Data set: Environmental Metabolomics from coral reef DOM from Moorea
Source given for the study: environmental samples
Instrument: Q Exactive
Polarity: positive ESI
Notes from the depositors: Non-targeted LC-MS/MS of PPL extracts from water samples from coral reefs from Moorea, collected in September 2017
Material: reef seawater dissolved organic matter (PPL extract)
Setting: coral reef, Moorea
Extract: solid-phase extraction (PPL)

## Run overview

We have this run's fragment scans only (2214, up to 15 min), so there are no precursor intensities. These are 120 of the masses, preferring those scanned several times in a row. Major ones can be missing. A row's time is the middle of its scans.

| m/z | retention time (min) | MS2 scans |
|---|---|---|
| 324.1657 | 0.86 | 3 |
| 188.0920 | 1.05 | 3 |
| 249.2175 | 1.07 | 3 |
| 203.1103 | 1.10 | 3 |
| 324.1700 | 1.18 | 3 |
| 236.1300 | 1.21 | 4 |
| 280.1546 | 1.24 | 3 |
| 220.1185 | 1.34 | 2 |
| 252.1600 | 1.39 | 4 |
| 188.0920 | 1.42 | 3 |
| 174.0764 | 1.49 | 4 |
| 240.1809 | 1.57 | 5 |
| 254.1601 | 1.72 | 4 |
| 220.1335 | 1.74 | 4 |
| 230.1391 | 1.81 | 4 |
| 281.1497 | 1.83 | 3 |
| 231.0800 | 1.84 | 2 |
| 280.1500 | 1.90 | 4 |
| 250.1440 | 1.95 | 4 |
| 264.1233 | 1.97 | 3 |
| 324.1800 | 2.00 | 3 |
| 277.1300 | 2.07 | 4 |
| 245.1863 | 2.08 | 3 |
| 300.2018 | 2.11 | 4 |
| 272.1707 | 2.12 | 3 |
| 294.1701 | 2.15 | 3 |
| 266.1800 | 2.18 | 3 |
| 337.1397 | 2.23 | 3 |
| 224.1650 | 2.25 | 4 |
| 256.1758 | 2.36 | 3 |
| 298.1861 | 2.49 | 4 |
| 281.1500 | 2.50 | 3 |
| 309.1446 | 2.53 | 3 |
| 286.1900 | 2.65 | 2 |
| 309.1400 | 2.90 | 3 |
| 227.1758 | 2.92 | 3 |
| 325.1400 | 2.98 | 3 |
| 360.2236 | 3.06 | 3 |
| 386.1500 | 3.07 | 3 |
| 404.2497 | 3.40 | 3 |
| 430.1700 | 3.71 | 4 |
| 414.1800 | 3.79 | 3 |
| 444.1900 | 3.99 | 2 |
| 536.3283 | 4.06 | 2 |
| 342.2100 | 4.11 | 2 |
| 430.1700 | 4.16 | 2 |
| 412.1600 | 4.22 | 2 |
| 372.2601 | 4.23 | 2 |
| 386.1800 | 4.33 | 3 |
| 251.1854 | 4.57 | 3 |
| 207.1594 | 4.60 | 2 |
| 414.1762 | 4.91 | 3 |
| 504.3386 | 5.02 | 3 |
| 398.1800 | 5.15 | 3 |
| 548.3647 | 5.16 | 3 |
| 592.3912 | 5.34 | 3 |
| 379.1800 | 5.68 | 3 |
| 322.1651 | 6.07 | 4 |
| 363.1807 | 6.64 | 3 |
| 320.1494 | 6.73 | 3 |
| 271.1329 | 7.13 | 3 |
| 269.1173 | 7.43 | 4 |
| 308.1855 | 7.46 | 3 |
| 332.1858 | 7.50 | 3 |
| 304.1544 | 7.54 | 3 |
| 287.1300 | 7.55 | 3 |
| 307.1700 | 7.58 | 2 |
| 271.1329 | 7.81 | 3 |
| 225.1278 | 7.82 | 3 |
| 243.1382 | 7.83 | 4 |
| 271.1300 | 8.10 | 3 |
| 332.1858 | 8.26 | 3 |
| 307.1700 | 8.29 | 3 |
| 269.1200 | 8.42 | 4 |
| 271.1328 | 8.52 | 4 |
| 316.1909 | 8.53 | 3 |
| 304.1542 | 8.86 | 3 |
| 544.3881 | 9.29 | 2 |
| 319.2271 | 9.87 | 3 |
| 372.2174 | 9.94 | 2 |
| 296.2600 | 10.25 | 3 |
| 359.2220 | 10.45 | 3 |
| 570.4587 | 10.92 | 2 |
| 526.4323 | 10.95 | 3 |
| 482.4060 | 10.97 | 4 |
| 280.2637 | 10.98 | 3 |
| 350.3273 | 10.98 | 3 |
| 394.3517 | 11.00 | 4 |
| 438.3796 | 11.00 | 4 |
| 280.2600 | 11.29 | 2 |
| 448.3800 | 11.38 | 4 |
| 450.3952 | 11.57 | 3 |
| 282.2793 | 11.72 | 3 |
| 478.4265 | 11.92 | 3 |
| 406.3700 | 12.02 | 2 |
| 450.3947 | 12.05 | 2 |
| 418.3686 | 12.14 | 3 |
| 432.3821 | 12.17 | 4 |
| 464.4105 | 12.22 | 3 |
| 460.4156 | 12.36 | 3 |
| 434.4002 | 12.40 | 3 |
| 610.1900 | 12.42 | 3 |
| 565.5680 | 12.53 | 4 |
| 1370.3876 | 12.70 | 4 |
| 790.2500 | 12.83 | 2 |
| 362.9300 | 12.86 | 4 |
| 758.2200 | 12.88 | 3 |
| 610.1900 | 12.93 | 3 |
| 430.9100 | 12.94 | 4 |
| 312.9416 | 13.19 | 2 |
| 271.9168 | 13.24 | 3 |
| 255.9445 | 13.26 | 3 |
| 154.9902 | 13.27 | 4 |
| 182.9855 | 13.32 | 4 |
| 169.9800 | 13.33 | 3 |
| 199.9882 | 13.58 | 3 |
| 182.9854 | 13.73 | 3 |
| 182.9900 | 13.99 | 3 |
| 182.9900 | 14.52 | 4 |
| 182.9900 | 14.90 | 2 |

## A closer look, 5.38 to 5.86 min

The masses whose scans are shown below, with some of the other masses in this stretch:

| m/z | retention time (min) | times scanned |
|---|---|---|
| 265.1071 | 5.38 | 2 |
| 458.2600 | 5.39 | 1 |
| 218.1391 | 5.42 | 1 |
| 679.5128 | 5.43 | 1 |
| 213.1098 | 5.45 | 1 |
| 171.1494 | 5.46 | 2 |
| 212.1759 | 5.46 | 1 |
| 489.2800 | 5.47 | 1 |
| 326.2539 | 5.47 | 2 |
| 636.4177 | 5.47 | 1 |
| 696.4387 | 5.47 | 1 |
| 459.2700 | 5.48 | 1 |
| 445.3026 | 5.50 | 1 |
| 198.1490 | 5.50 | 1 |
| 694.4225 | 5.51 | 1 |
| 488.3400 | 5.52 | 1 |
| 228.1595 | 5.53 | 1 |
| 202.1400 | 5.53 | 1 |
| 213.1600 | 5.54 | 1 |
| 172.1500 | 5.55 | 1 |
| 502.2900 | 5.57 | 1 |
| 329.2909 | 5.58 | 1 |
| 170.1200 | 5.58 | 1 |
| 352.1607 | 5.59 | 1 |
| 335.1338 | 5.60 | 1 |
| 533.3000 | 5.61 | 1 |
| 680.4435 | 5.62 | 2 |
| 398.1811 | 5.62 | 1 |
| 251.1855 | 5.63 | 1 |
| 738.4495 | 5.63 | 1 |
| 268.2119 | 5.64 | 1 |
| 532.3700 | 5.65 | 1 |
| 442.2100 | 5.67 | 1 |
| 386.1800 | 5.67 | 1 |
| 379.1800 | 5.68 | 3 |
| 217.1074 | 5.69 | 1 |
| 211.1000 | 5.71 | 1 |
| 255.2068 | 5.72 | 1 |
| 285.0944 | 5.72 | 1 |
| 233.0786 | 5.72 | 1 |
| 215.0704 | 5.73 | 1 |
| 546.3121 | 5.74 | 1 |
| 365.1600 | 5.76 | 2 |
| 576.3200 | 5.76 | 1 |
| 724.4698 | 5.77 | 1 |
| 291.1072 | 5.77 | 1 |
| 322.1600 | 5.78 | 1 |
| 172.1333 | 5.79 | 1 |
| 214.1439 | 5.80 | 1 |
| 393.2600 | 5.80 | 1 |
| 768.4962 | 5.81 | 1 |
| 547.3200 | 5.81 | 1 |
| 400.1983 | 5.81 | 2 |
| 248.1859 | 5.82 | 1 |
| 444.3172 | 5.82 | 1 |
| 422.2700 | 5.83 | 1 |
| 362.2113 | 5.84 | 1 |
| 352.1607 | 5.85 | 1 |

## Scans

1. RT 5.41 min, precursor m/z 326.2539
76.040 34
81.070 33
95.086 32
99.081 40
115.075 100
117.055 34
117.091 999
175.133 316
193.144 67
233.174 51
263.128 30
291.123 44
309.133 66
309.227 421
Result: C15H36NO6+; most likely C15H32O6 as [M+NH4]+. No structure assigned.
Fragment ions:
m/z 99.081 C6H11O+
m/z 115.075 C6H11O2+
m/z 117.091 C6H13O2+
m/z 175.133 C9H19O3+
m/z 193.144 C9H21O4+
m/z 309.227 C15H33O6+ (loss of NH3)

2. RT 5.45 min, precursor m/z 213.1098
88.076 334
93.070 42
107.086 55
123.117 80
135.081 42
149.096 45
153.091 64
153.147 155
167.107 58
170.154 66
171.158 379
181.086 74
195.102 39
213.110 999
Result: By mass alone: 88.076 C4H10NO+. Formula: undetermined. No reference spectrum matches.

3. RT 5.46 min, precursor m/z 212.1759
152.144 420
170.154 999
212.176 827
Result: C11H22N3O+; most likely C11H21N3O as [M+H]+. No structure assigned.
Fragment ions:
m/z 152.144 C10H18N+ (loss of CH4N2O)
m/z 170.154 C10H20NO+ (loss of CH2N2)
m/z 212.176 precursor

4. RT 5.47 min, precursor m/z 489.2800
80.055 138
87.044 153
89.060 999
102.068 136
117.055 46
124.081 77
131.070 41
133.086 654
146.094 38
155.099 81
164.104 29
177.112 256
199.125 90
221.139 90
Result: By mass alone: 133.086 C6H13O3+, 89.060 C4H9O2+, 87.044 C4H7O2+. Formula: undetermined. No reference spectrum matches.

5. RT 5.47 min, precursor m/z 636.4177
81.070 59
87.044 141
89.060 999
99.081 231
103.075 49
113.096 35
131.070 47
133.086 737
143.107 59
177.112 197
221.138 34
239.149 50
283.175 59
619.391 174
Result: C28H62NO14+; most likely C28H58O14 as [M+NH4]+. No structure assigned.
Fragment ions:
m/z 81.070 C6H9+
m/z 87.044 C4H7O2+
m/z 89.060 C4H9O2+
m/z 99.081 C6H11O+
m/z 103.075 C5H11O2+
m/z 131.070 C6H11O3+
m/z 133.086 C6H13O3+
m/z 143.107 C8H15O2+
m/z 177.112 C8H17O4+
m/z 239.149 C10H23O6+
m/z 283.175 C12H27O7+
m/z 619.391 C28H59O14+ (loss of NH3)

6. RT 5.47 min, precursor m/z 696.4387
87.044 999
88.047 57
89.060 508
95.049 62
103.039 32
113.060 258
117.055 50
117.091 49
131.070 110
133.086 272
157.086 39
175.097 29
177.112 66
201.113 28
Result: Tentatively HO-PEG15-OH, OCCOCCOCCOCCOCCOCCOCCOCCOCCOCCOCCOCCOCCOCCOCCO (C30H62O16, [M+NH4]+).
Fragment ions:
m/z 87.044 C4H7O2+
m/z 89.060 C4H9O2+
m/z 95.049 C6H7O+
m/z 113.060 C6H9O2+
m/z 117.055 C5H9O3+
m/z 117.091 C6H13O2+
m/z 131.070 C6H11O3+
m/z 133.086 C6H13O3+
m/z 177.112 C8H17O4+
Candidates for C30H62O16 [M+NH4]+, with the chance of each:
HO-PEG15-OH, OCCOCCOCCOCCOCCOCCOCCOCCOCCOCCOCCOCCOCCOCCOCCO (0.54)
COC(COCCOCCOCCOCCOCCOCCOCCOCCOCCOCCOCCOCCOCCO)OC (in silico) (0.03)
not listed (0.43)

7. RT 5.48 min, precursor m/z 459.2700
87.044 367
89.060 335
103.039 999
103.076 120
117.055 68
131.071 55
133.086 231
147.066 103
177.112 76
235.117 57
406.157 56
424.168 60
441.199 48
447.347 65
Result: By mass alone: 147.066 C6H11O4+, 133.086 C6H13O3+, 131.071 C6H11O3+, 117.055 C5H9O3+, 103.076 C5H11O2+, 103.039 C4H7O3+, 89.060 C4H9O2+, 87.044 C4H7O2+. Candidate ion formulas, none certain: C22H39N2O8+, score 0.34. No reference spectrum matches.

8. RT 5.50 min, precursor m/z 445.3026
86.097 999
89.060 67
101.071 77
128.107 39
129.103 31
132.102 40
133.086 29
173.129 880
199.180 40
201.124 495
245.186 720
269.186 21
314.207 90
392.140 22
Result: C21H41N4O6+; most likely C21H40N4O6 as [M+H]+. No structure assigned.
Fragment ions:
m/z 86.097 C5H12N+
m/z 101.071 C4H9N2O+
m/z 132.102 C6H14NO2+
m/z 173.129 C8H17N2O2+
m/z 199.180 C11H23N2O+
m/z 201.124 C9H17N2O3+
m/z 245.186 C12H25N2O3+
m/z 314.207 C15H28N3O4+

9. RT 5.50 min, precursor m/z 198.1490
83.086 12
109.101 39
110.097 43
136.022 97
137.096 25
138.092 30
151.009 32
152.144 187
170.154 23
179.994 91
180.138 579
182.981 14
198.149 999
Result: Composition C11H20NO2+; not identified further.
Fragment ions:
m/z 109.101 C8H13+ (loss of C3H7NO2)
m/z 110.097 C7H12N+ (loss of C4H8O2)
m/z 137.096 C9H13O+ (loss of C2H7NO)
m/z 138.092 C8H12NO+ (loss of C3H8O)
m/z 152.144 C10H18N+ (loss of CH2O2)
m/z 170.154 C10H20NO+ (loss of CO)
m/z 180.138 C11H18NO+ (loss of H2O)
m/z 198.149 precursor

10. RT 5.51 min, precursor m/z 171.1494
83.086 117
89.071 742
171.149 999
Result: C9H19N2O+; most likely C9H18N2O as [M+H]+. No structure assigned.
Fragment ions:
m/z 83.086 C6H11+ (loss of C3H8N2O)
m/z 89.071 C3H9N2O+ (loss of C6H10)
m/z 171.149 precursor
Candidates for C9H18N2O [M+H]+, with the chance of each:
2-amino-N-cyclohexylpropanamide, CC(N)C(=O)NC1CCCCC1 (0.08)
2-(methylamino)-N-(1-methylcyclopentyl)acetamide, CNCC(=O)NC1(C)CCCC1 (0.04)
1-Cyclohexyl-3-ethylurea, CCNC(=O)NC1CCCCC1 (0.04)
not listed (0.84)

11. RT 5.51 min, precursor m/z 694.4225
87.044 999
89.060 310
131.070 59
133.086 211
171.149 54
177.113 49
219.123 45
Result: C30H64NO16+; most likely C30H60O16 as [M+NH4]+. No structure assigned. Class: Organooxygen compounds.
Fragment ions:
m/z 87.044 C4H7O2+
m/z 89.060 C4H9O2+
m/z 131.070 C6H11O3+
m/z 133.086 C6H13O3+
m/z 177.113 C8H17O4+
m/z 219.123 C10H19O5+
Candidates for C30H60O16 [M+NH4]+, with the chance of each:
CC(=O)OCCOCCOCCOCCOCCOCCOCCOCCOCCOCCOCCOCCOCCOCCO (in silico) (0.18)
not listed (0.82)

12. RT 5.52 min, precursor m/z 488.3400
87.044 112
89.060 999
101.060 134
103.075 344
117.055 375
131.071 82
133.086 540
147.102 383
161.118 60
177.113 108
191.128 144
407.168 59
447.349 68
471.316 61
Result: By mass alone: 161.118 C8H17O3+, 147.102 C7H15O3+, 133.086 C6H13O3+, 131.071 C6H11O3+, 117.055 C5H9O3+, 103.075 C5H11O2+, 101.060 C5H9O2+, 89.060 C4H9O2+, 87.044 C4H7O2+. Formula: undetermined. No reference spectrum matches.

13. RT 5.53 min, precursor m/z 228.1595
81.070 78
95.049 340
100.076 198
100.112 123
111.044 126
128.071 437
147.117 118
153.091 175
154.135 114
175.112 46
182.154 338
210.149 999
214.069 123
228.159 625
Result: Composition C12H22NO3+; not identified further.
Fragment ions:
m/z 81.070 C6H9+
m/z 95.049 C6H7O+
m/z 100.076 C5H10NO+
m/z 100.112 C6H14N+
m/z 111.044 C6H7O2+
m/z 128.071 C6H10NO2+
m/z 147.117 C11H15+
m/z 153.091 C9H13O2+ (loss of C3H9NO)
m/z 175.112 C12H15O+ (loss of 2 H2O + NH3)
m/z 182.154 C11H20NO+ (loss of CH2O2)
m/z 210.149 C12H20NO2+ (loss of H2O)
m/z 228.159 precursor

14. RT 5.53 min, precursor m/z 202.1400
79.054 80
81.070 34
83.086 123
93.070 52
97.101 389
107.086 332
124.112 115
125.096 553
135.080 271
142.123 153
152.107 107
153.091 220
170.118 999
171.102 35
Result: Formula: undetermined. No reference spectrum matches.

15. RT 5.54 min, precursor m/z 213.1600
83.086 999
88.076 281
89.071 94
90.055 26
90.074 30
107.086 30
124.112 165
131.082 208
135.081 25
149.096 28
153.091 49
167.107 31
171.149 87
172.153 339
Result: C11H21N2O2+; most likely C11H20N2O2 as [M+H]+. No structure assigned.
Fragment ions:
m/z 83.086 C6H11+
m/z 88.076 C4H10NO+
m/z 89.071 C3H9N2O+
m/z 124.112 C8H14N+ (loss of C3H7NO2)
m/z 131.082 C5H11N2O2+ (loss of C6H10)
m/z 153.091 C9H13O2+ (loss of C2H8N2)
m/z 171.149 C9H19N2O+ (loss of C2H2O)

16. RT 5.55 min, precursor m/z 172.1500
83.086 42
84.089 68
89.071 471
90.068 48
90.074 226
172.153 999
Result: Formula: undetermined. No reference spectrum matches.

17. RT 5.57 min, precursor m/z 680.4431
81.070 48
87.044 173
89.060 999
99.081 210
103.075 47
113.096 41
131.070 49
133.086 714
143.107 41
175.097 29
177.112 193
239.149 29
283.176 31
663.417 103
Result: Tentatively OCCOCCOCCOCCOCCOCCOCCCCOCCOCCOCCOCCOCCOCCOCCO or a related isomer (C30H62O15, [M+NH4]+).
Fragment ions:
m/z 81.070 C6H9+
m/z 87.044 C4H7O2+
m/z 89.060 C4H9O2+
m/z 99.081 C6H11O+
m/z 103.075 C5H11O2+
m/z 113.096 C7H13O+
m/z 131.070 C6H11O3+
m/z 133.086 C6H13O3+
m/z 143.107 C8H15O2+
m/z 177.112 C8H17O4+
m/z 663.417 C30H63O15+ (loss of NH3)

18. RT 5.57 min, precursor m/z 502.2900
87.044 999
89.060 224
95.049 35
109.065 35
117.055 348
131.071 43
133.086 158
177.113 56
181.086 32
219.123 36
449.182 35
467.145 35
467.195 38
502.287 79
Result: Ion formula probably C23H46NNaO7P+. This spectrum alone may not be enough to confirm it.
Fragment ions:
m/z 87.044 C4H7O2+
m/z 89.060 C4H9O2+
m/z 117.055 C5H9O3+
m/z 131.071 C6H11O3+
m/z 133.086 C6H13O3+
m/z 177.113 C8H17O4+
m/z 502.287 precursor

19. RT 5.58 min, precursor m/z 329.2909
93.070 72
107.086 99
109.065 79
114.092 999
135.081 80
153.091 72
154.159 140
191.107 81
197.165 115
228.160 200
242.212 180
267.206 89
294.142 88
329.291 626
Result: By mass alone: 154.159 C10H20N+, 114.092 C6H12NO+, 109.065 C7H9O+, 107.086 C8H11+, 93.070 C7H9+. Formula: undetermined. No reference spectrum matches.

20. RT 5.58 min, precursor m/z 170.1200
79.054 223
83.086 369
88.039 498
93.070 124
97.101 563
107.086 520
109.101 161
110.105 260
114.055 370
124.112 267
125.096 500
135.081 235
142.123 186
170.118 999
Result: C9H16NO2+; most likely C9H15NO2 as [M+H]+. No structure assigned.
Fragment ions:
m/z 79.054 C6H7+ (loss of C3H9NO2)
m/z 83.086 C6H11+ (loss of C3H5NO2)
m/z 88.039 C3H6NO2+ (loss of C6H10)
m/z 93.070 C7H9+ (loss of C2H7NO2)
m/z 97.101 C7H13+ (loss of C2H3NO2)
m/z 107.086 C8H11+ (loss of CH5NO2)
m/z 109.101 C8H13+ (loss of CH3NO2)
m/z 114.055 C5H8NO2+ (loss of C4H8)
m/z 124.112 C8H14N+ (loss of CH2O2)
m/z 125.096 C8H13O+ (loss of CH3NO)
m/z 135.081 C9H11O+ (loss of H2O + NH3)
m/z 142.123 C8H16NO+ (loss of CO)
m/z 170.118 precursor

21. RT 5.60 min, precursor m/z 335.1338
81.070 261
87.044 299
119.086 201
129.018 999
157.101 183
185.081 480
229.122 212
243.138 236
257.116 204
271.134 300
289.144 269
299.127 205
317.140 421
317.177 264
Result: Ion formula probably C14H23O9+. Another ion of the same compound would help confirm this.
Fragment ions:
m/z 81.070 C6H9+
m/z 87.044 C4H7O2+
m/z 119.086 C9H11+
m/z 129.018 C5H5O4+
m/z 157.101 C12H13+
m/z 185.081 C9H13O4+

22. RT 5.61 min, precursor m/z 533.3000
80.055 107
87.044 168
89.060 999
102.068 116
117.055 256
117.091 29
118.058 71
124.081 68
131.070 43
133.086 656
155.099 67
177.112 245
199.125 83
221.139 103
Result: C22H46NO13+; most likely C22H42O13 as [M+NH4]+. No structure assigned. What was isolated is the M+1 isotope of that ion.

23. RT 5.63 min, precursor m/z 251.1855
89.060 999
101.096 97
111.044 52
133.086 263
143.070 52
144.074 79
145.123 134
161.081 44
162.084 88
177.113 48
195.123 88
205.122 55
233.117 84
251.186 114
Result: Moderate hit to Tetraethyleneglycol monobutyl ether, CCCCOCCOCCOCCOCCO; C12H26O5 as [M+H]+. The formula is firmer than the structure.
Fragment ions:
m/z 89.060 C4H9O2+
m/z 101.096 C6H13O+
m/z 133.086 C6H13O3+
m/z 145.123 C8H17O2+
m/z 177.113 C8H17O4+ (loss of C4H10O)
m/z 195.123 C8H19O5+ (loss of C4H8)
m/z 251.186 precursor

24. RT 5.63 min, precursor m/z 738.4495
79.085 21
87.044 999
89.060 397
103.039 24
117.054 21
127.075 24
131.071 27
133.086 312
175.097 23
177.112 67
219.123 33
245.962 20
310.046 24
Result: C32H68NO17+; most likely C32H64O17 as [M+NH4]+. No structure assigned.
Fragment ions:
m/z 87.044 C4H7O2+
m/z 89.060 C4H9O2+
m/z 133.086 C6H13O3+
m/z 177.112 C8H17O4+
Candidates for C32H64O17 [M+NH4]+, with the chance of each:
CC(=O)OCCOCCOCCOCCOCCOCCOCCOCCOCCOCCOCCOCCOCCOCCOCCO (0.44)
not listed (0.56)

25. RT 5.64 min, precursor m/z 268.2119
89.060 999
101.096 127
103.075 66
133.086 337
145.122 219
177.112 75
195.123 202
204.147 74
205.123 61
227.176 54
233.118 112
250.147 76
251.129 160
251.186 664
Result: Appears at about the same time as scan 23, and the two masses fit one molecule, C12H26O5, as [M+H]+ there and [M+NH4]+ here. Tentatively Tetraethyleneglycol monobutyl ether, CCCCOCCOCCOCCOCCO (C12H26O5, [M+NH4]+).
Fragment ions:
m/z 89.060 C4H9O2+
m/z 101.096 C6H13O+
m/z 103.075 C5H11O2+
m/z 133.086 C6H13O3+
m/z 145.122 C8H17O2+
m/z 195.123 C8H19O5+ (loss of C4H11N)
m/z 251.186 C12H27O5+ (loss of NH3)
Candidates for C12H26O5 [M+NH4]+, with the chance of each:
Tetraethyleneglycol monobutyl ether, CCCCOCCOCCOCCOCCO (0.68)
not listed (0.32)

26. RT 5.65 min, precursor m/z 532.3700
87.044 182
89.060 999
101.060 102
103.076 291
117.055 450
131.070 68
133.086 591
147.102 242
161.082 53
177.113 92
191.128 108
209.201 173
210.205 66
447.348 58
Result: C24H54NO11+; most likely C24H50O11 as [M+NH4]+. No structure assigned. Class: Organooxygen compounds.
Fragment ions:
m/z 87.044 C4H7O2+
m/z 89.060 C4H9O2+
m/z 101.060 C5H9O2+
m/z 103.076 C5H11O2+
m/z 117.055 C5H9O3+
m/z 131.070 C6H11O3+
m/z 133.086 C6H13O3+
m/z 147.102 C7H15O3+
m/z 161.082 C7H13O4+
m/z 177.113 C8H17O4+
m/z 191.128 C9H19O4+
Candidates for C24H50O11 [M+NH4]+, with the chance of each:
COCCOCCOCCOCCOCCOCCOCCOCCOCCOCCOC(C)C (0.11)
not listed (0.89)

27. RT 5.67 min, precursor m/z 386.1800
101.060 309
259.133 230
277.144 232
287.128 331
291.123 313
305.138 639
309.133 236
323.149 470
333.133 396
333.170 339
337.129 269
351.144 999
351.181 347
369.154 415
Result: C18H28NO8+; most likely C18H24O8 as [M+NH4]+. No structure assigned.
Fragment ions:
m/z 101.060 C5H9O2+
m/z 259.133 C16H19O3+
m/z 277.144 C16H21O4+
m/z 287.128 C17H19O4+
m/z 291.123 C16H19O5+
m/z 305.138 C17H21O5+
m/z 309.133 C16H21O6+ (loss of C2H7NO2)
m/z 323.149 C17H23O6+ (loss of CH5NO2)
m/z 333.133 C18H21O6+ (loss of 2 H2O + NH3)
m/z 337.129 C17H21O7+
m/z 351.144 C18H23O7+ (loss of H2O + NH3)
m/z 369.154 C18H25O8+ (loss of NH3)

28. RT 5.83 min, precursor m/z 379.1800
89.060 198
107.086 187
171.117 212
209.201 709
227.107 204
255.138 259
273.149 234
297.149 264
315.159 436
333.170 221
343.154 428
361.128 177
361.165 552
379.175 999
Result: Likely calcium adduct ion: CaC16H34NO4Cl+.

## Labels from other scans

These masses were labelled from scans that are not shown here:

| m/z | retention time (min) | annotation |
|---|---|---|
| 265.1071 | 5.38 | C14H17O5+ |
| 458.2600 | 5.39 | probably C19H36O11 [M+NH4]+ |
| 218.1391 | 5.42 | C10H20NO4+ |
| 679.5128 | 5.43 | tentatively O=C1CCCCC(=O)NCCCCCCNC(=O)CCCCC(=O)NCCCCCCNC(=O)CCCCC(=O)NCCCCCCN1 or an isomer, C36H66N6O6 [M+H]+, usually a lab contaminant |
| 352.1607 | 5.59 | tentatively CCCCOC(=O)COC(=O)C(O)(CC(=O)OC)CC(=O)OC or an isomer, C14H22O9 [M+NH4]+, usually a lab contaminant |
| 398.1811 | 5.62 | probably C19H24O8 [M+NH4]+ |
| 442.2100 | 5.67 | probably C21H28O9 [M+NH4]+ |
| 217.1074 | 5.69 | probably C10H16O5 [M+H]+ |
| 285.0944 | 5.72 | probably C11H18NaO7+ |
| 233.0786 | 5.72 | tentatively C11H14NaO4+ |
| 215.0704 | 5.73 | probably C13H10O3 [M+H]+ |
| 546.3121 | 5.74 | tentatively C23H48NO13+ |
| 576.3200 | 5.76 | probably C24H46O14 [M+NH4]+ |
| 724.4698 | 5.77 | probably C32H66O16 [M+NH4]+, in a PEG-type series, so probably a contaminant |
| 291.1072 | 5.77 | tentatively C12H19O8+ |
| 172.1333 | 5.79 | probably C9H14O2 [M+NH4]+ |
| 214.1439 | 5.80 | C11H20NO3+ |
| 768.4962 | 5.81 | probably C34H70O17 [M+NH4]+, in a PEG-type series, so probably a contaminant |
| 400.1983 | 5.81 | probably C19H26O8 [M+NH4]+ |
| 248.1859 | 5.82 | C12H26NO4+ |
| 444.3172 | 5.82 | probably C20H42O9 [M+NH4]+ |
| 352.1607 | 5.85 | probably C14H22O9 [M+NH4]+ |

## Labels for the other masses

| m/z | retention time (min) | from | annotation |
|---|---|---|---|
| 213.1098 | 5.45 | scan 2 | not assigned |
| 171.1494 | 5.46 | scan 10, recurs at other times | probably C9H18N2O [M+H]+ (perhaps background, or a peak's tail) |
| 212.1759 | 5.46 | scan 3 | probably C11H21N3O [M+H]+ |
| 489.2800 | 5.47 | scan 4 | not assigned |
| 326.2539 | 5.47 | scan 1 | probably C15H32O6 [M+NH4]+ |
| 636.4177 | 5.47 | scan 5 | probably C28H58O14 [M+NH4]+, in a PEG-type series, so probably a contaminant |
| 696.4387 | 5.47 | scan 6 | tentatively HO-PEG15-OH, C30H62O16 [M+NH4]+, usually a lab contaminant |
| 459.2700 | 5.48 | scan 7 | not assigned |
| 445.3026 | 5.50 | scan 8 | probably C21H40N4O6 [M+H]+ |
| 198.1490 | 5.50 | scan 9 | C11H20NO2+ |
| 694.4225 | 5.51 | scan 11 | probably C30H60O16 [M+NH4]+ |
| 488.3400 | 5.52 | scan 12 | not assigned |
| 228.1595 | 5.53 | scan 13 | C12H22NO3+ |
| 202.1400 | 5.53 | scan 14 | not assigned |
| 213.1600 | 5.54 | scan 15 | probably C11H20N2O2 [M+H]+ |
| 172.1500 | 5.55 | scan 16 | not assigned |
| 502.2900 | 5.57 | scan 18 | tentatively C23H46NNaO7P+ |
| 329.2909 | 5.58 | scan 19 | not assigned |
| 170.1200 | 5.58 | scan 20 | probably C9H15NO2 [M+H]+ |
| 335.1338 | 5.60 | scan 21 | tentatively C14H23O9+ |
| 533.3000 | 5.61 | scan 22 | perhaps an isotope peak of C22H46NO13+ |
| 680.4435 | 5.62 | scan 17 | tentatively OCCOCCOCCOCCOCCOCCOCCCCOCCOCCOCCOCCOCCOCCOCCO or an isomer, C30H62O15 [M+NH4]+, usually a lab contaminant |
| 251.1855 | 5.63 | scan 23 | tentatively Tetraethyleneglycol monobutyl ether or an isomer, C12H26O5 [M+H]+, usually a lab contaminant |
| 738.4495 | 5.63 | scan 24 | probably C32H64O17 [M+NH4]+ |
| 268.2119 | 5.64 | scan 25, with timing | probably [M+NH4]+ of the molecule that gives 251.1855 (tentatively Tetraethyleneglycol monobutyl ether or an isomer), usually a lab contaminant |
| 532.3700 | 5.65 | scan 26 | probably C24H50O11 [M+NH4]+ |
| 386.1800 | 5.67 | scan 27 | probably C18H24O8 [M+NH4]+ |
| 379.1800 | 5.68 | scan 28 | probably a calcium adduct ion |
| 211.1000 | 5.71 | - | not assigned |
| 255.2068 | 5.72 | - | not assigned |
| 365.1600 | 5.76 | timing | probably [M+H-H2O]+ of the molecule that gives 400.1983 (C19H26O8) |
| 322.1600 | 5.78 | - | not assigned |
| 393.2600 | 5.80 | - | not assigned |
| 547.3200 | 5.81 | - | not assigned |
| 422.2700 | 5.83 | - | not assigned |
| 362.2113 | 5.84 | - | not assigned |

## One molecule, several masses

- At 5.63 min, 2 masses probably come from one molecule, tentatively Tetraethyleneglycol monobutyl ether or an isomer (C12H26O5), usually a lab contaminant: 251.1855 [M+H]+ and 268.2119 [M+NH4]+.
- At 5.81 min, 2 masses probably come from one molecule, C19H26O8: 400.1983 [M+NH4]+ and 365.1600 [M+H-H2O]+.